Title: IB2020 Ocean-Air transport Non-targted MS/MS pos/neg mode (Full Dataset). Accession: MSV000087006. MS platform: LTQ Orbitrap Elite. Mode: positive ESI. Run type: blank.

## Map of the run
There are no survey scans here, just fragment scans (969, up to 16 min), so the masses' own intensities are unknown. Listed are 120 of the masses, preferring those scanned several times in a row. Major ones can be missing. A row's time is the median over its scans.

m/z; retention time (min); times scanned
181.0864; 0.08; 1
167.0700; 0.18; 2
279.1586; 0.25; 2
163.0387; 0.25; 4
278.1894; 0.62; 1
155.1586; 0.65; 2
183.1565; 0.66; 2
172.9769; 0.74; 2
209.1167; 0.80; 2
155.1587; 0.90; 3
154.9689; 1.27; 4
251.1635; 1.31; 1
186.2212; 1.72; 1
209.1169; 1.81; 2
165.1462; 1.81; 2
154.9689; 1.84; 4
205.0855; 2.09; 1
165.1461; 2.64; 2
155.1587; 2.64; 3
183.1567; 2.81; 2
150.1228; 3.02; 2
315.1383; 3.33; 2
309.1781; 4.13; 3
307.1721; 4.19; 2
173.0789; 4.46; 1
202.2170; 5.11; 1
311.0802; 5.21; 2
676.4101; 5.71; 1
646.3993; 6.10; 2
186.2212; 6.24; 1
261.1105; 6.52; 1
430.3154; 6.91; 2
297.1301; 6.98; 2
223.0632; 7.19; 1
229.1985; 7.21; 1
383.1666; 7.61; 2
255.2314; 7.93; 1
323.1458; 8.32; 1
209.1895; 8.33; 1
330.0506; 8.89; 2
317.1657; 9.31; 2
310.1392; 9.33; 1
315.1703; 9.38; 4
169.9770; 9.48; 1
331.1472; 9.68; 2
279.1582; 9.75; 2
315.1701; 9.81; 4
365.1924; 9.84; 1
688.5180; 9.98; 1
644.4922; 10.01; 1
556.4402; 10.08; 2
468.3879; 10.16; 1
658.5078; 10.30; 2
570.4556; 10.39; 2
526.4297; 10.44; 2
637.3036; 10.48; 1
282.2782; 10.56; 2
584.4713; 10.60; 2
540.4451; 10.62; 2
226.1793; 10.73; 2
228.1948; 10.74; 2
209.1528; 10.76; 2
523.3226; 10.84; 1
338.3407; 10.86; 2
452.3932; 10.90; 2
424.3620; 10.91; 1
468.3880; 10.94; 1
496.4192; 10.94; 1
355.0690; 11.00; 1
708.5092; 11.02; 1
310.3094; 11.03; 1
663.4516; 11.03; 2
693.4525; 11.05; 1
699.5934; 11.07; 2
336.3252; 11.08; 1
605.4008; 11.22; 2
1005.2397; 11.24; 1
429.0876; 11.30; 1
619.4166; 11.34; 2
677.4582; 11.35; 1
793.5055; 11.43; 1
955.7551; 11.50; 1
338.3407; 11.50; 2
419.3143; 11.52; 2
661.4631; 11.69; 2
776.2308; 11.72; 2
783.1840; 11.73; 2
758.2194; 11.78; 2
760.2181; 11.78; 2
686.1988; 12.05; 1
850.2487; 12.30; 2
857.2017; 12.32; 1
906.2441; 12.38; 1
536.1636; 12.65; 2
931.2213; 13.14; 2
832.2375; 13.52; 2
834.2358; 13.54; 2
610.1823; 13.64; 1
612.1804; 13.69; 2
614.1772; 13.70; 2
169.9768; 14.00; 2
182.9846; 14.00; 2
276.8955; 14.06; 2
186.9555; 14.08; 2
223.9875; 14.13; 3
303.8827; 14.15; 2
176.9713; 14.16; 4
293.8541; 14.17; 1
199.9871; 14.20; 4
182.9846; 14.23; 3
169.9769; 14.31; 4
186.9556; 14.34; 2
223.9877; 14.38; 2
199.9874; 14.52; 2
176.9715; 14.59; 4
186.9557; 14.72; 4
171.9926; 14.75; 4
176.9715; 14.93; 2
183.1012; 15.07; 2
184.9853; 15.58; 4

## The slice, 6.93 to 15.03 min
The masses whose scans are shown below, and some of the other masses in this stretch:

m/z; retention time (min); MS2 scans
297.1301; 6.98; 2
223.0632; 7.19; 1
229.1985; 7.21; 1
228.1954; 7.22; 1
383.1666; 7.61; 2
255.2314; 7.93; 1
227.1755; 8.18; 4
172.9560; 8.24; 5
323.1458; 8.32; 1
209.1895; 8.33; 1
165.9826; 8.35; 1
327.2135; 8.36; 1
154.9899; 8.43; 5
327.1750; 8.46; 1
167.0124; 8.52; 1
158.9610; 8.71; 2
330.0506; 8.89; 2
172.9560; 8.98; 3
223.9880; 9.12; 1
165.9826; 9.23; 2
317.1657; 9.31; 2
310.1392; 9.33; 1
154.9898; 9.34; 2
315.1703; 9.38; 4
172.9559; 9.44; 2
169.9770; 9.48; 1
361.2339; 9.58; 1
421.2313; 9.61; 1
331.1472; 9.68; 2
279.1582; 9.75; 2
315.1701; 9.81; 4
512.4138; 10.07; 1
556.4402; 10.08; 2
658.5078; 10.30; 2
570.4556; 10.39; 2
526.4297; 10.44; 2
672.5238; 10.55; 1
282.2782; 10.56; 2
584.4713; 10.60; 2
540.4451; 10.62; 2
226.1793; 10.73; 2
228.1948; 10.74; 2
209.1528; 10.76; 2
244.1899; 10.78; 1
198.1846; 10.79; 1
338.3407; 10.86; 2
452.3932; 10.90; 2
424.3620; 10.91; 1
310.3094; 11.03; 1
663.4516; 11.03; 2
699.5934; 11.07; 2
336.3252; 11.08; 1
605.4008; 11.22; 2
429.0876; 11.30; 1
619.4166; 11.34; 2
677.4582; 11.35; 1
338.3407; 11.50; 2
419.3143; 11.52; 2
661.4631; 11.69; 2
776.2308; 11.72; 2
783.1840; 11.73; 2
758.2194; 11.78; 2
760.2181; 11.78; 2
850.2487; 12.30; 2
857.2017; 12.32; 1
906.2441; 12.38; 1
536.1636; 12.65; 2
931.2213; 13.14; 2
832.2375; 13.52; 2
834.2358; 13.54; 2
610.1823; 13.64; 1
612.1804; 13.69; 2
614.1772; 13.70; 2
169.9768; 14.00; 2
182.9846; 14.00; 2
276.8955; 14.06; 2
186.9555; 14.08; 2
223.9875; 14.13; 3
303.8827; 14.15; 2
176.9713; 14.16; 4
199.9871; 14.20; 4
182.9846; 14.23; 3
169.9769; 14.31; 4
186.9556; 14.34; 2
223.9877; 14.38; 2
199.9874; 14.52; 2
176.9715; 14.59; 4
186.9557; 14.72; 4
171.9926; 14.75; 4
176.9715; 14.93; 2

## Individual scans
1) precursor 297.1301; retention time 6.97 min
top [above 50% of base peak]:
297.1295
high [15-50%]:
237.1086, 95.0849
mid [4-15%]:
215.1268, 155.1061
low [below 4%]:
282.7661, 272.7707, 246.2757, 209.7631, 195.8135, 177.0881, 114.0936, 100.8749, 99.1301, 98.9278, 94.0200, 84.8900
Likely formula C13H22O6 ([M+Na]+, ion C13H22NaO6+). (p = 0.99). Likely class: Carboxylic acids and derivatives.
Ranked candidates for C13H22O6 [M+Na]+: 4% 4,7-diacetyloxyheptyl acetate, CC(=O)OCCCC(CCCOC(C)=O)OC(C)=O; 4% 2,2-bis(acetyloxymethyl)pentyl acetate, CCCC(COC(C)=O)(COC(C)=O)COC(C)=O; 4% (3,5-diacetyloxy-2,4-dimethylpentyl) acetate, CC(=O)OCC(C)C(OC(C)=O)C(C)COC(C)=O; 3% CCCCC(OC(C)=O)C(COC(C)=O)OC(C)=O (in silico); 85% something else
Annotated peaks: 297.1295 C13H22NaO6+ precursor; 237.1086 C11H18NaO4+; 215.1268 C11H19O4+; 177.0881 C9H14NaO2+; 155.1061 C9H15O2+; 95.0849 C7H11+

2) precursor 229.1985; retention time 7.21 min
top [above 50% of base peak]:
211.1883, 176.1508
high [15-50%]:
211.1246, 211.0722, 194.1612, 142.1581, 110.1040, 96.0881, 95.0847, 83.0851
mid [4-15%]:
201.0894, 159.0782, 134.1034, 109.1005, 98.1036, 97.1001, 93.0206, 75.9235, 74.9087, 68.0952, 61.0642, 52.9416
The ion is C13H26NO2+. The selected precursor is its M+1 isotope peak.

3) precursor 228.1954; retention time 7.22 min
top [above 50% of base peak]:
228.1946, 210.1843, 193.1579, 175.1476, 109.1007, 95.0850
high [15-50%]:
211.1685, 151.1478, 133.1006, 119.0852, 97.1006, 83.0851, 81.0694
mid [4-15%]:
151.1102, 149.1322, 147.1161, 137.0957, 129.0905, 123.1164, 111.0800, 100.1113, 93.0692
The ion is C13H26NO2+. (p = 1.00). Likely class: Fatty Acyls.
Annotated peaks: 228.1946 C13H26NO2+ precursor; 211.1685 C13H23O2+; 210.1843 C13H24NO+; 193.1579 C13H21O+; 175.1476 C13H19+; 151.1478 C11H19+; 151.1102 C10H15O+; 149.1322 C11H17+; 147.1161 C11H15+; 133.1006 C10H13+; 129.0905 C7H13O2+; 123.1164 C9H15+; 119.0852 C9H11+; 111.0800 C7H11O+; 109.1007 C8H13+; 100.1113 C6H14N+; 97.1006 C7H13+; 95.0850 C7H11+; 93.0692 C7H9+; 83.0851 C6H11+; 81.0694 C6H9+

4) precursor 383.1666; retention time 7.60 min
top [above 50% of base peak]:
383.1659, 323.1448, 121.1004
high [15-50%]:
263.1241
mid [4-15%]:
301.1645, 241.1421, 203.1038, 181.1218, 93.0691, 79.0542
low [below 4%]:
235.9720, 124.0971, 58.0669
Likely formula C17H28O8 ([M+Na]+, ion C17H28NaO8+). (p = 0.98). Likely class: Carboxylic acids and derivatives.
Ranked candidates for C17H28O8 [M+Na]+: 24% [5-acetyloxy-3,3-bis(2-acetyloxyethyl)pentyl] acetate, CC(=O)OCCC(CCOC(C)=O)(CCOC(C)=O)CCOC(C)=O; 17% 4,6,8-triacetyloxynonan-2-yl acetate, CC(=O)OC(C)CC(CC(CC(C)OC(C)=O)OC(C)=O)OC(C)=O; 6% [(2R,3R,4R,5S)-3,4,5-triacetyloxynonan-2-yl] acetate, CCCCC(OC(C)=O)C(OC(C)=O)C(OC(C)=O)C(C)OC(C)=O; 4% [(2S,3S,4R)-2,3,4-triacetyloxynonyl] acetate, CCCCCC(OC(C)=O)C(OC(C)=O)C(COC(C)=O)OC(C)=O; 49% something else
Annotated peaks: 383.1659 C17H28NaO8+ precursor; 323.1448 C15H24NaO6+; 301.1645 C15H25O6+; 263.1241 C13H20NaO4+; 241.1421 C13H21O4+; 203.1038 C11H16NaO2+; 181.1218 C11H17O2+; 121.1004 C9H13+; 93.0691 C7H9+; 79.0542 C6H7+

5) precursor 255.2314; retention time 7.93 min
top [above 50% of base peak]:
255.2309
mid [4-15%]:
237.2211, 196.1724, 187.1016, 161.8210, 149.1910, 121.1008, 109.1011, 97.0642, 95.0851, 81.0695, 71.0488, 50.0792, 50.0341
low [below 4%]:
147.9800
The ion is C16H31O2+. (p = 0.91).
Ranked candidates for C16H30O2 [M+H]+: 10% actinopolysporin C, CCC(=O)C(C)=CC(C)CC(C)CC(C)(O)CC; 3% 2,4-dimethyl-2E-tetradecenoic acid, CCCCCCCCCCC(C)C=C(C)C(=O)O; 87% something else
Annotated peaks: 255.2309 C16H31O2+ precursor; 237.2211 C16H29O+; 121.1008 C9H13+; 109.1011 C8H13+; 97.0642 C6H9O+; 95.0851 C7H11+; 81.0695 C6H9+; 71.0488 C4H7O+

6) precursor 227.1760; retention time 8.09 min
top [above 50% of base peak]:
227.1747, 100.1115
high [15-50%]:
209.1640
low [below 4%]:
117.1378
Tentatively 1,8-diazacyclotetradecane-2,7-dione, O=C1CCCCC(=O)NCCCCCCN1 (C12H22N2O2, [M+H]+). (p = 0.64).
Ranked candidates for C12H22N2O2 [M+H]+: 64% 1,8-diazacyclotetradecane-2,7-dione, O=C1CCCCC(=O)NCCCCCCN1; 36% something else
Annotated peaks: 227.1747 C12H23N2O2+ precursor; 209.1640 C12H21N2O+; 100.1115 C6H14N+

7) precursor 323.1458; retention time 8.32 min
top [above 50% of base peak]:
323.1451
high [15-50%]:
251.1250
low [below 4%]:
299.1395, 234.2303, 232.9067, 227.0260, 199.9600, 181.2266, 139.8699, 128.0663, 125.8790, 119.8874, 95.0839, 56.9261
Best ion formula, uncertain: C15H24NaO6+. This scan alone may not settle the call.

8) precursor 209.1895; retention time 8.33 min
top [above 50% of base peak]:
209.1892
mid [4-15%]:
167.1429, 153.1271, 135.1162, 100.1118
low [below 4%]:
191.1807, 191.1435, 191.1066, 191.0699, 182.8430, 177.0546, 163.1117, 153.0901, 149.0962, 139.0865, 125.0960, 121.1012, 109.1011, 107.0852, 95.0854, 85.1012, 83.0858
The ion is C14H25O+.

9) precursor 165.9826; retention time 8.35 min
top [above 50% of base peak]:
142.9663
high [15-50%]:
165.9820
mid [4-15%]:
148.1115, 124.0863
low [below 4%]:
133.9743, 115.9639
Likely inorganic or metal-containing ion. (p = 0.80)

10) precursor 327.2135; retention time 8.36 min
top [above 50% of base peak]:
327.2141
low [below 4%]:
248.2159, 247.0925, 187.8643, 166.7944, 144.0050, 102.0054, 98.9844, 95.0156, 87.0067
Best ion formula, uncertain: C18H31O5+. Another ion of the same compound would help confirm this.

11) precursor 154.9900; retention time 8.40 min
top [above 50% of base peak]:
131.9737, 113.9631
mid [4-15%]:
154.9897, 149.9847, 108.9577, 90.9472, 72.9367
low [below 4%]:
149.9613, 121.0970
Likely inorganic or metal-containing ion. (p = 0.80)

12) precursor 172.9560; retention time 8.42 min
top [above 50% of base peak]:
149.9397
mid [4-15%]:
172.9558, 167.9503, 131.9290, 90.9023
Likely inorganic or metal-containing ion. (p = 0.80)

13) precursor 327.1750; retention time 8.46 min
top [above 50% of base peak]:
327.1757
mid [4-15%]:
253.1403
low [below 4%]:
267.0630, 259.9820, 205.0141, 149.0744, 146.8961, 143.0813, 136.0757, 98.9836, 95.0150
Best ion formula, uncertain: C15H28NaO6+. This scan alone may not settle the call.

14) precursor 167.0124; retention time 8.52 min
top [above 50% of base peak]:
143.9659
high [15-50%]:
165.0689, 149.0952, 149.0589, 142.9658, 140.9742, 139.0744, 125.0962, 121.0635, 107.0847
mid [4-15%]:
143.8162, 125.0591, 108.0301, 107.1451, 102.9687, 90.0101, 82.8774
No confident match or formula.

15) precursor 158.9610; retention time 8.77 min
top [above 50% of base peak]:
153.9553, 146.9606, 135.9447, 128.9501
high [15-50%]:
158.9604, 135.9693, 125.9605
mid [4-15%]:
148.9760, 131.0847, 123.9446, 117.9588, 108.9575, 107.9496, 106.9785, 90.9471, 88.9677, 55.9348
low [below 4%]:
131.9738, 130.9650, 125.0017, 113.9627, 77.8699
Likely inorganic or metal-containing ion. (p = 0.80)

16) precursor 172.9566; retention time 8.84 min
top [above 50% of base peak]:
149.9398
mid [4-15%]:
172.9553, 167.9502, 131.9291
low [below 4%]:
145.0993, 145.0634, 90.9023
Likely inorganic or metal-containing ion. (p = 0.80)

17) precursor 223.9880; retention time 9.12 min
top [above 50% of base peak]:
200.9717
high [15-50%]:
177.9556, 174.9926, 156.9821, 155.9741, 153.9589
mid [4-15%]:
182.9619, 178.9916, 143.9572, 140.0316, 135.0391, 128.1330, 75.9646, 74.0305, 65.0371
Likely inorganic or metal-containing ion. (p = 0.80)

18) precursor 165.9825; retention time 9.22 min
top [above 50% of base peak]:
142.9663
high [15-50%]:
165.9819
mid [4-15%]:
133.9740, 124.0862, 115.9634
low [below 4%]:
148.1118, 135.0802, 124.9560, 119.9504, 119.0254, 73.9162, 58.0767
Likely inorganic or metal-containing ion. (p = 0.80)

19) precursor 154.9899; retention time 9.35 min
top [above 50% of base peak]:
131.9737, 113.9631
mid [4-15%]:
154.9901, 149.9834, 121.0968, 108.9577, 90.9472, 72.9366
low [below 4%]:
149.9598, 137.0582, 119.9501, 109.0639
Likely inorganic or metal-containing ion. (p = 0.80)

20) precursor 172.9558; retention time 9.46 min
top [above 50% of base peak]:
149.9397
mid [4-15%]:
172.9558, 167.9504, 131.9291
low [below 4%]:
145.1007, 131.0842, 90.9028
Likely inorganic or metal-containing ion. (p = 0.80)

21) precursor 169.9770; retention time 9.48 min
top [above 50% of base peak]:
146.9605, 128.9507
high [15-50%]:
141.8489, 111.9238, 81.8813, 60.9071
Likely inorganic or metal-containing ion. This scan alone may not settle the call. (p = 0.78)

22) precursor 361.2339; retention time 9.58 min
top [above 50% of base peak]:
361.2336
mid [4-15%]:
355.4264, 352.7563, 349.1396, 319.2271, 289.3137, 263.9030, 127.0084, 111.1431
The ion is C20H34NaO4+. This scan alone may not settle the call.

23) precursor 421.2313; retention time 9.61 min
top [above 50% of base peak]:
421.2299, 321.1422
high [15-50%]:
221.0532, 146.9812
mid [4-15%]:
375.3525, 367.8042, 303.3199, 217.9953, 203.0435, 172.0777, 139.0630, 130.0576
Likely formula C18H39O7P ([M+Na]+, ion C18H39NaO7P+). (p = 0.97). Likely class: Organic phosphoric acids and derivatives.
Ranked candidates for C18H39O7P [M+Na]+: 17% Tri(butoxyethyl)phosphate, CCCCOCCOP(=O)(OCCOCCCC)OCCOCCCC; 83% something else
Annotated peaks: 421.2299 C18H39NaO7P+ precursor; 321.1422 C12H27NaO6P+; 221.0532 C6H15NaO5P+; 203.0435 C6H13NaO4P+; 146.9812 C2H5NaO4P+

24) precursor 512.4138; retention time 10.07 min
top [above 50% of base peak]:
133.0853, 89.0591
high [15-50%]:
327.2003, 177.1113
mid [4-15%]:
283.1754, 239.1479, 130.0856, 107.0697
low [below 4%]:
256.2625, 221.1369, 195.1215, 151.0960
Likely formula C26H54O8 ([M+NH4]+, ion C26H58NO8+). (p = 0.94). Likely class: Organooxygen compounds.
Annotated peaks: 327.2003 C14H31O8+; 283.1754 C12H27O7+; 239.1479 C10H23O6+; 177.1113 C8H17O4+; 133.0853 C6H13O3+; 107.0697 C4H11O3+; 89.0591 C4H9O2+

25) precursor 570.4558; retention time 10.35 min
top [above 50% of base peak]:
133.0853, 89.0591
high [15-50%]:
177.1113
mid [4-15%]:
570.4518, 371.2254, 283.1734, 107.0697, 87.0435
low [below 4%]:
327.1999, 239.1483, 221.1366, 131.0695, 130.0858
Likely formula C29H60O9 ([M+NH4]+, ion C29H64NO9+). (p = 0.95). Likely class: Organooxygen compounds.
Ranked candidates for C29H60O9 [M+NH4]+: 26% CCCCCCCCCCCC(C)OCCOCCOCCOCCOCCOCCOCCOCCO; 14% CCCCCCCCCCCCCOCCOCCOCCOCCOCCOCCOCCOCCO; 4% CCCCCCCCCCC(CC)OCCOCCOCCOCCOCCOCCOCCOCCO (in silico); 3% CCCCCCC(CCCCCC)OCCOCCOCCOCCOCCOCCOCCOCCO (in silico); 53% something else
Annotated peaks: 570.4518 C29H64NO9+ precursor; 371.2254 C16H35O9+; 283.1734 C12H27O7+; 177.1113 C8H17O4+; 133.0853 C6H13O3+; 107.0697 C4H11O3+; 89.0591 C4H9O2+; 87.0435 C4H7O2+

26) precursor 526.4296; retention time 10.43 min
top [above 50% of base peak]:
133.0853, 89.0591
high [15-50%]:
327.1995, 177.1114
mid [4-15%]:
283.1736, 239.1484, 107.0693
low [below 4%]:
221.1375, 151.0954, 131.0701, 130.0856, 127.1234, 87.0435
Likely formula C27H56O8 ([M+NH4]+, ion C27H60NO8+). (p = 0.98). Likely class: Organooxygen compounds.
Ranked candidates for C27H56O8 [M+NH4]+: 19% CCCCCCCCCCCCCOCCOCCOCCOCCOCCOCCOCCO; 10% CCCCCCCCCCCC(C)OCCOCCOCCOCCOCCOCCOCCO (in silico); 71% something else
Annotated peaks: 327.1995 C14H31O8+; 283.1736 C12H27O7+; 239.1484 C10H23O6+; 107.0693 C4H11O3+

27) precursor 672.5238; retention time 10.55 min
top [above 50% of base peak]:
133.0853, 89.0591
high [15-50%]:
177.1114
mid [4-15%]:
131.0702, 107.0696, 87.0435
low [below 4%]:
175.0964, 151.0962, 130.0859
Likely formula C34H70O11 ([M+NH4]+, ion C34H74NO11+). (p = 0.90). Likely class: Organooxygen compounds.
Ranked candidates for C34H70O11 [M+NH4]+: 28% CCCCCCCCCCCCCCOCCOCCOCCOCCOCCOCCOCCOCCOCCOCCO; 5% CCCCCCCCCCCCC(C)OCCOCCOCCOCCOCCOCCOCCOCCOCCOCCO (in silico); 67% something else
Annotated peaks: 177.1114 C8H17O4+; 133.0853 C6H13O3+; 131.0702 C6H11O3+; 107.0696 C4H11O3+; 89.0591 C4H9O2+; 87.0435 C4H7O2+

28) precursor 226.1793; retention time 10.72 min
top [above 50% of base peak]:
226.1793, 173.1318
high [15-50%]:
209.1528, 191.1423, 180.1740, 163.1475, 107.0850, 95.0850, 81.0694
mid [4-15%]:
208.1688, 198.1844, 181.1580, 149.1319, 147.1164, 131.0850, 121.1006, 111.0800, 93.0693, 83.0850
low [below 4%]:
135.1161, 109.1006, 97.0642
The ion is C13H24NO2+. (p = 1.00).
Annotated peaks: 226.1793 C13H24NO2+ precursor; 209.1528 C13H21O2+; 208.1688 C13H22NO+; 198.1844 C12H24NO+; 191.1423 C13H19O+; 181.1580 C12H21O+; 180.1740 C12H22N+; 173.1318 C13H17+; 163.1475 C12H19+; 149.1319 C11H17+; 147.1164 C11H15+; 135.1161 C10H15+; 131.0850 C10H11+; 121.1006 C9H13+; 111.0800 C7H11O+; 109.1006 C8H13+; 107.0850 C8H11+; 97.0642 C6H9O+; 95.0850 C7H11+; 93.0693 C7H9+; 83.0850 C6H11+; 81.0694 C6H9+

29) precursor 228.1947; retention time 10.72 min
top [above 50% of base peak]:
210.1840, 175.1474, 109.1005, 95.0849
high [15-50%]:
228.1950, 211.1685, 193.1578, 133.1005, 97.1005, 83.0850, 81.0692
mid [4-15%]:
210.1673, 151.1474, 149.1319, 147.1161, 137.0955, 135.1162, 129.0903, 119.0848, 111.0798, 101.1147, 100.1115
The ion is C13H26NO2+. (p = 1.00). Likely class: Fatty Acyls.
Annotated peaks: 228.1950 C13H26NO2+ precursor; 211.1685 C13H23O2+; 210.1840 C13H24NO+; 193.1578 C13H21O+; 175.1474 C13H19+; 151.1474 C11H19+; 149.1319 C11H17+; 147.1161 C11H15+; 135.1162 C10H15+; 133.1005 C10H13+; 129.0903 C7H13O2+; 119.0848 C9H11+; 111.0798 C7H11O+; 109.1005 C8H13+; 100.1115 C6H14N+; 97.1005 C7H13+; 95.0849 C7H11+; 83.0850 C6H11+; 81.0692 C6H9+

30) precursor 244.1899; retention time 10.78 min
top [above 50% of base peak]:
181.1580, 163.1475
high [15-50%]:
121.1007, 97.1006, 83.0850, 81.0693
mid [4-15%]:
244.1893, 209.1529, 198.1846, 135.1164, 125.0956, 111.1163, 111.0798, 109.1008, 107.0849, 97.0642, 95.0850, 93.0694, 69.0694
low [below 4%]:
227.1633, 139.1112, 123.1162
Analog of Brassylic acid (O=C(O)CCCCCCCCCCCC(=O)O); mass difference -0.9840, +HN -O. (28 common, 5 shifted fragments) Likely C13H25NO3, observed as [M+H]+. Probably O replaced by NH (such as acid to amide); the site is not known. The link is tentative.
Annotated peaks: 244.1893 C13H26NO3+ precursor; 227.1633 C13H23O3+; 209.1529 C13H21O2+; 198.1846 C12H24NO+; 181.1580 C12H21O+; 163.1475 C12H19+; 139.1112 C9H15O+; 135.1164 C10H15+; 125.0956 C8H13O+; 123.1162 C9H15+; 121.1007 C9H13+; 111.0798 C7H11O+; 109.1008 C8H13+; 107.0849 C8H11+; 97.1006 C7H13+; 97.0642 C6H9O+; 95.0850 C7H11+; 93.0694 C7H9+; 83.0850 C6H11+; 81.0693 C6H9+; 69.0694 C5H9+

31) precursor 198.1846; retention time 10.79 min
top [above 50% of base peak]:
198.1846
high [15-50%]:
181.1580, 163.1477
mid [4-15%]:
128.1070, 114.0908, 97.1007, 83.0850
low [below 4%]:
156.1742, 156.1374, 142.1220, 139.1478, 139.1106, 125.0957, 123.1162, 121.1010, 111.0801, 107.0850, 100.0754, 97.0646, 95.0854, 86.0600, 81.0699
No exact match. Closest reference: 3-hydroxylauric acid, CCCCCCCCCC(O)CC(=O)O ([M+H-H2O]+ 199.1693), shifted by -0.9840 (+HN -O). 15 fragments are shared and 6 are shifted. Ion formula C12H24NO+. Likely change: O replaced by NH (such as acid to amide). The scaffold is a hypothesis.
Annotated peaks: 198.1846 C12H24NO+ precursor; 181.1580 C12H21O+; 163.1477 C12H19+; 156.1742 C10H22N+; 156.1374 C9H18NO+; 142.1220 C8H16NO+; 139.1478 C10H19+; 139.1106 C9H15O+; 128.1070 C7H14NO+; 125.0957 C8H13O+; 123.1162 C9H15+; 121.1010 C9H13+; 114.0908 C6H12NO+; 111.0801 C7H11O+; 107.0850 C8H11+; 100.0754 C5H10NO+; 97.1007 C7H13+; 97.0646 C6H9O+; 95.0854 C7H11+; 83.0850 C6H11+; 81.0699 C6H9+

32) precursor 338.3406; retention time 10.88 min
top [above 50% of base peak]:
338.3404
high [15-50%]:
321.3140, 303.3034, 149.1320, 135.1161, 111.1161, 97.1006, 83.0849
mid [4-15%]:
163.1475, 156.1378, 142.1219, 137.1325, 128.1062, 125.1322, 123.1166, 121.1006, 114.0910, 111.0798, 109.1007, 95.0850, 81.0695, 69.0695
Lipid FA 22:1 amide (C22H43NO, [M+H]+), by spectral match. The chain is known only by its carbons and double bonds. Belongs to fatty acid amide.
Annotated peaks: 338.3404 C22H44NO+ precursor; 321.3140 C22H41O+; 303.3034 C22H39+; 163.1475 C12H19+; 156.1378 C9H18NO+; 149.1320 C11H17+; 142.1219 C8H16NO+; 137.1325 C10H17+; 135.1161 C10H15+; 128.1062 C7H14NO+; 125.1322 C9H17+; 123.1166 C9H15+; 121.1006 C9H13+; 114.0910 C6H12NO+; 111.1161 C8H15+; 111.0798 C7H11O+; 109.1007 C8H13+; 97.1006 C7H13+; 95.0850 C7H11+; 83.0849 C6H11+; 81.0695 C6H9+; 69.0695 C5H9+

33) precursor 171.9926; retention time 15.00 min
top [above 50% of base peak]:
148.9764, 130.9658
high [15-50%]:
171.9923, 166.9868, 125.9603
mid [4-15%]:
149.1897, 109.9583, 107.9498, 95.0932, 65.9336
Likely inorganic or metal-containing ion. (p = 0.80)

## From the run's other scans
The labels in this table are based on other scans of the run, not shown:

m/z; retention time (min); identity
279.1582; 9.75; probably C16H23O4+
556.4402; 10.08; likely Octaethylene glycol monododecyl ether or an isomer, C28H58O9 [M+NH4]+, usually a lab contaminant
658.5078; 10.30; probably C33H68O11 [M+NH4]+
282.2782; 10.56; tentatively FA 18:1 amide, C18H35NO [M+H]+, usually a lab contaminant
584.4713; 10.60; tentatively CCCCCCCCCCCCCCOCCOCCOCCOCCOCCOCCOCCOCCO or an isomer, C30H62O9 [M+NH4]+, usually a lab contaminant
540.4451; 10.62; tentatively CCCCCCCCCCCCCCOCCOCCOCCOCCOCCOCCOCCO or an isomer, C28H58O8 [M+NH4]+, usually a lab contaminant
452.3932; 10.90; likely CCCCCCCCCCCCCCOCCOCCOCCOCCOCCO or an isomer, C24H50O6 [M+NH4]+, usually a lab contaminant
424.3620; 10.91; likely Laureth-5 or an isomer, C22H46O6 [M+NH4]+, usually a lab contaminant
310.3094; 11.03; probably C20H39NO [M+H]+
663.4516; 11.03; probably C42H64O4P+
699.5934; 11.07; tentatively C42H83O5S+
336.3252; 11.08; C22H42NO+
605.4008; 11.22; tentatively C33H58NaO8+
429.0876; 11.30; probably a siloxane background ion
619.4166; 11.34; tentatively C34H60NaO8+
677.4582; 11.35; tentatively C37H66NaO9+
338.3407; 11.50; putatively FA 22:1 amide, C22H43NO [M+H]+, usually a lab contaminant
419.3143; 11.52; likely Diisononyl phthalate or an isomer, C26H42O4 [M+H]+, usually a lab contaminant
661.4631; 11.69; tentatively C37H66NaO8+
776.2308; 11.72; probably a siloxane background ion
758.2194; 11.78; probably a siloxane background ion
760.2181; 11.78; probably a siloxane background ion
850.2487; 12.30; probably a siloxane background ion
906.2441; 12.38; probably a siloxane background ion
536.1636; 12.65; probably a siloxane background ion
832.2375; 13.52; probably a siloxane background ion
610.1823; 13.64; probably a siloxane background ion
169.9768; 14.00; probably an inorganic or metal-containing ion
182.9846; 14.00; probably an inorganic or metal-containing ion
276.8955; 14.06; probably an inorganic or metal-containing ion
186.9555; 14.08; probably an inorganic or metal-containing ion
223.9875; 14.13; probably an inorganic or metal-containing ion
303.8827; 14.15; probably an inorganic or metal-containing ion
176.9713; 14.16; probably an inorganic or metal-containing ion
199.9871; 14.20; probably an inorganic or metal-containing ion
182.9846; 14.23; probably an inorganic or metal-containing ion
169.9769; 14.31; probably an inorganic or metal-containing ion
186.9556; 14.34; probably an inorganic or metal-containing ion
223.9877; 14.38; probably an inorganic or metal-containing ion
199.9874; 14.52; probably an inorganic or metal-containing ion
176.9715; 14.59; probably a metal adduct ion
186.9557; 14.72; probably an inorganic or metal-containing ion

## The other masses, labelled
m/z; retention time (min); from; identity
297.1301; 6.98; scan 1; probably C13H22O6 [M+Na]+
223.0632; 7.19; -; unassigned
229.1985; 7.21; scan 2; perhaps an isotope peak of C13H26NO2+
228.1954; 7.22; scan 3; C13H26NO2+
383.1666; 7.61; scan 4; probably C17H28O8 [M+Na]+
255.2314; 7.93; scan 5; C16H31O2+
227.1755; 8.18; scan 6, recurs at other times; tentatively 1,8-diazacyclotetradecane-2,7-dione, C12H22N2O2 [M+H]+, usually a lab contaminant (perhaps background, or a peak's tail)
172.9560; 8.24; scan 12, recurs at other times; probably an inorganic or metal-containing ion (perhaps background, or a peak's tail)
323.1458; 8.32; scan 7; tentatively C15H24NaO6+
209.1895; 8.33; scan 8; probably C14H25O+
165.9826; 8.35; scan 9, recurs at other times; probably an inorganic or metal-containing ion (perhaps background, or a peak's tail)
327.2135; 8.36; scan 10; tentatively C18H31O5+
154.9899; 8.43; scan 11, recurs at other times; probably an inorganic or metal-containing ion (perhaps background, or a peak's tail)
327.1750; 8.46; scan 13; tentatively C15H28NaO6+
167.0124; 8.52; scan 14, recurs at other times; unassigned (perhaps background, or a peak's tail)
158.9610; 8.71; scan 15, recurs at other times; probably an inorganic or metal-containing ion (perhaps background, or a peak's tail)
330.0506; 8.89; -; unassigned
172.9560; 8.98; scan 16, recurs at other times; probably an inorganic or metal-containing ion (perhaps background, or a peak's tail)
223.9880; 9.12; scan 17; probably an inorganic or metal-containing ion
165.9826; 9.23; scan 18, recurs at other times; probably an inorganic or metal-containing ion (perhaps background, or a peak's tail)
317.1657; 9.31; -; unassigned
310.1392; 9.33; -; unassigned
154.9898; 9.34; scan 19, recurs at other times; probably an inorganic or metal-containing ion (perhaps background, or a peak's tail)
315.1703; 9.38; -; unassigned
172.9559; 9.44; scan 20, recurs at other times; probably an inorganic or metal-containing ion (perhaps background, or a peak's tail)
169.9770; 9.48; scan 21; probably an inorganic or metal-containing ion
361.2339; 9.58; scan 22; probably C20H34NaO4+
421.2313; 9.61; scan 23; probably C18H39O7P [M+Na]+
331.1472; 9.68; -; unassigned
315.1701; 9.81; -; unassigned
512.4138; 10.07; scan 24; probably C26H54O8 [M+NH4]+, in a PEG-type series, so probably a contaminant
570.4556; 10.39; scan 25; probably C29H60O9 [M+NH4]+
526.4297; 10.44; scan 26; probably C27H56O8 [M+NH4]+
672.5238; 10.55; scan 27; probably C34H70O11 [M+NH4]+, in a PEG-type series, so probably a contaminant
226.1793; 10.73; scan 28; C13H24NO2+
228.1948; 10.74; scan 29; C13H26NO2+
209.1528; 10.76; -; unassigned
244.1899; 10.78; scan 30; probably C13H25NO3 [M+H]+
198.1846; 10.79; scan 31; C12H24NO+
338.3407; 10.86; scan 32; putatively FA 22:1 amide, C22H43NO [M+H]+, usually a lab contaminant
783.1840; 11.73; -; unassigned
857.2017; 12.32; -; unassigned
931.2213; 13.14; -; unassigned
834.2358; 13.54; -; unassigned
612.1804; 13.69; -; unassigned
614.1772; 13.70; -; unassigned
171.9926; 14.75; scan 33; probably an inorganic or metal-containing ion
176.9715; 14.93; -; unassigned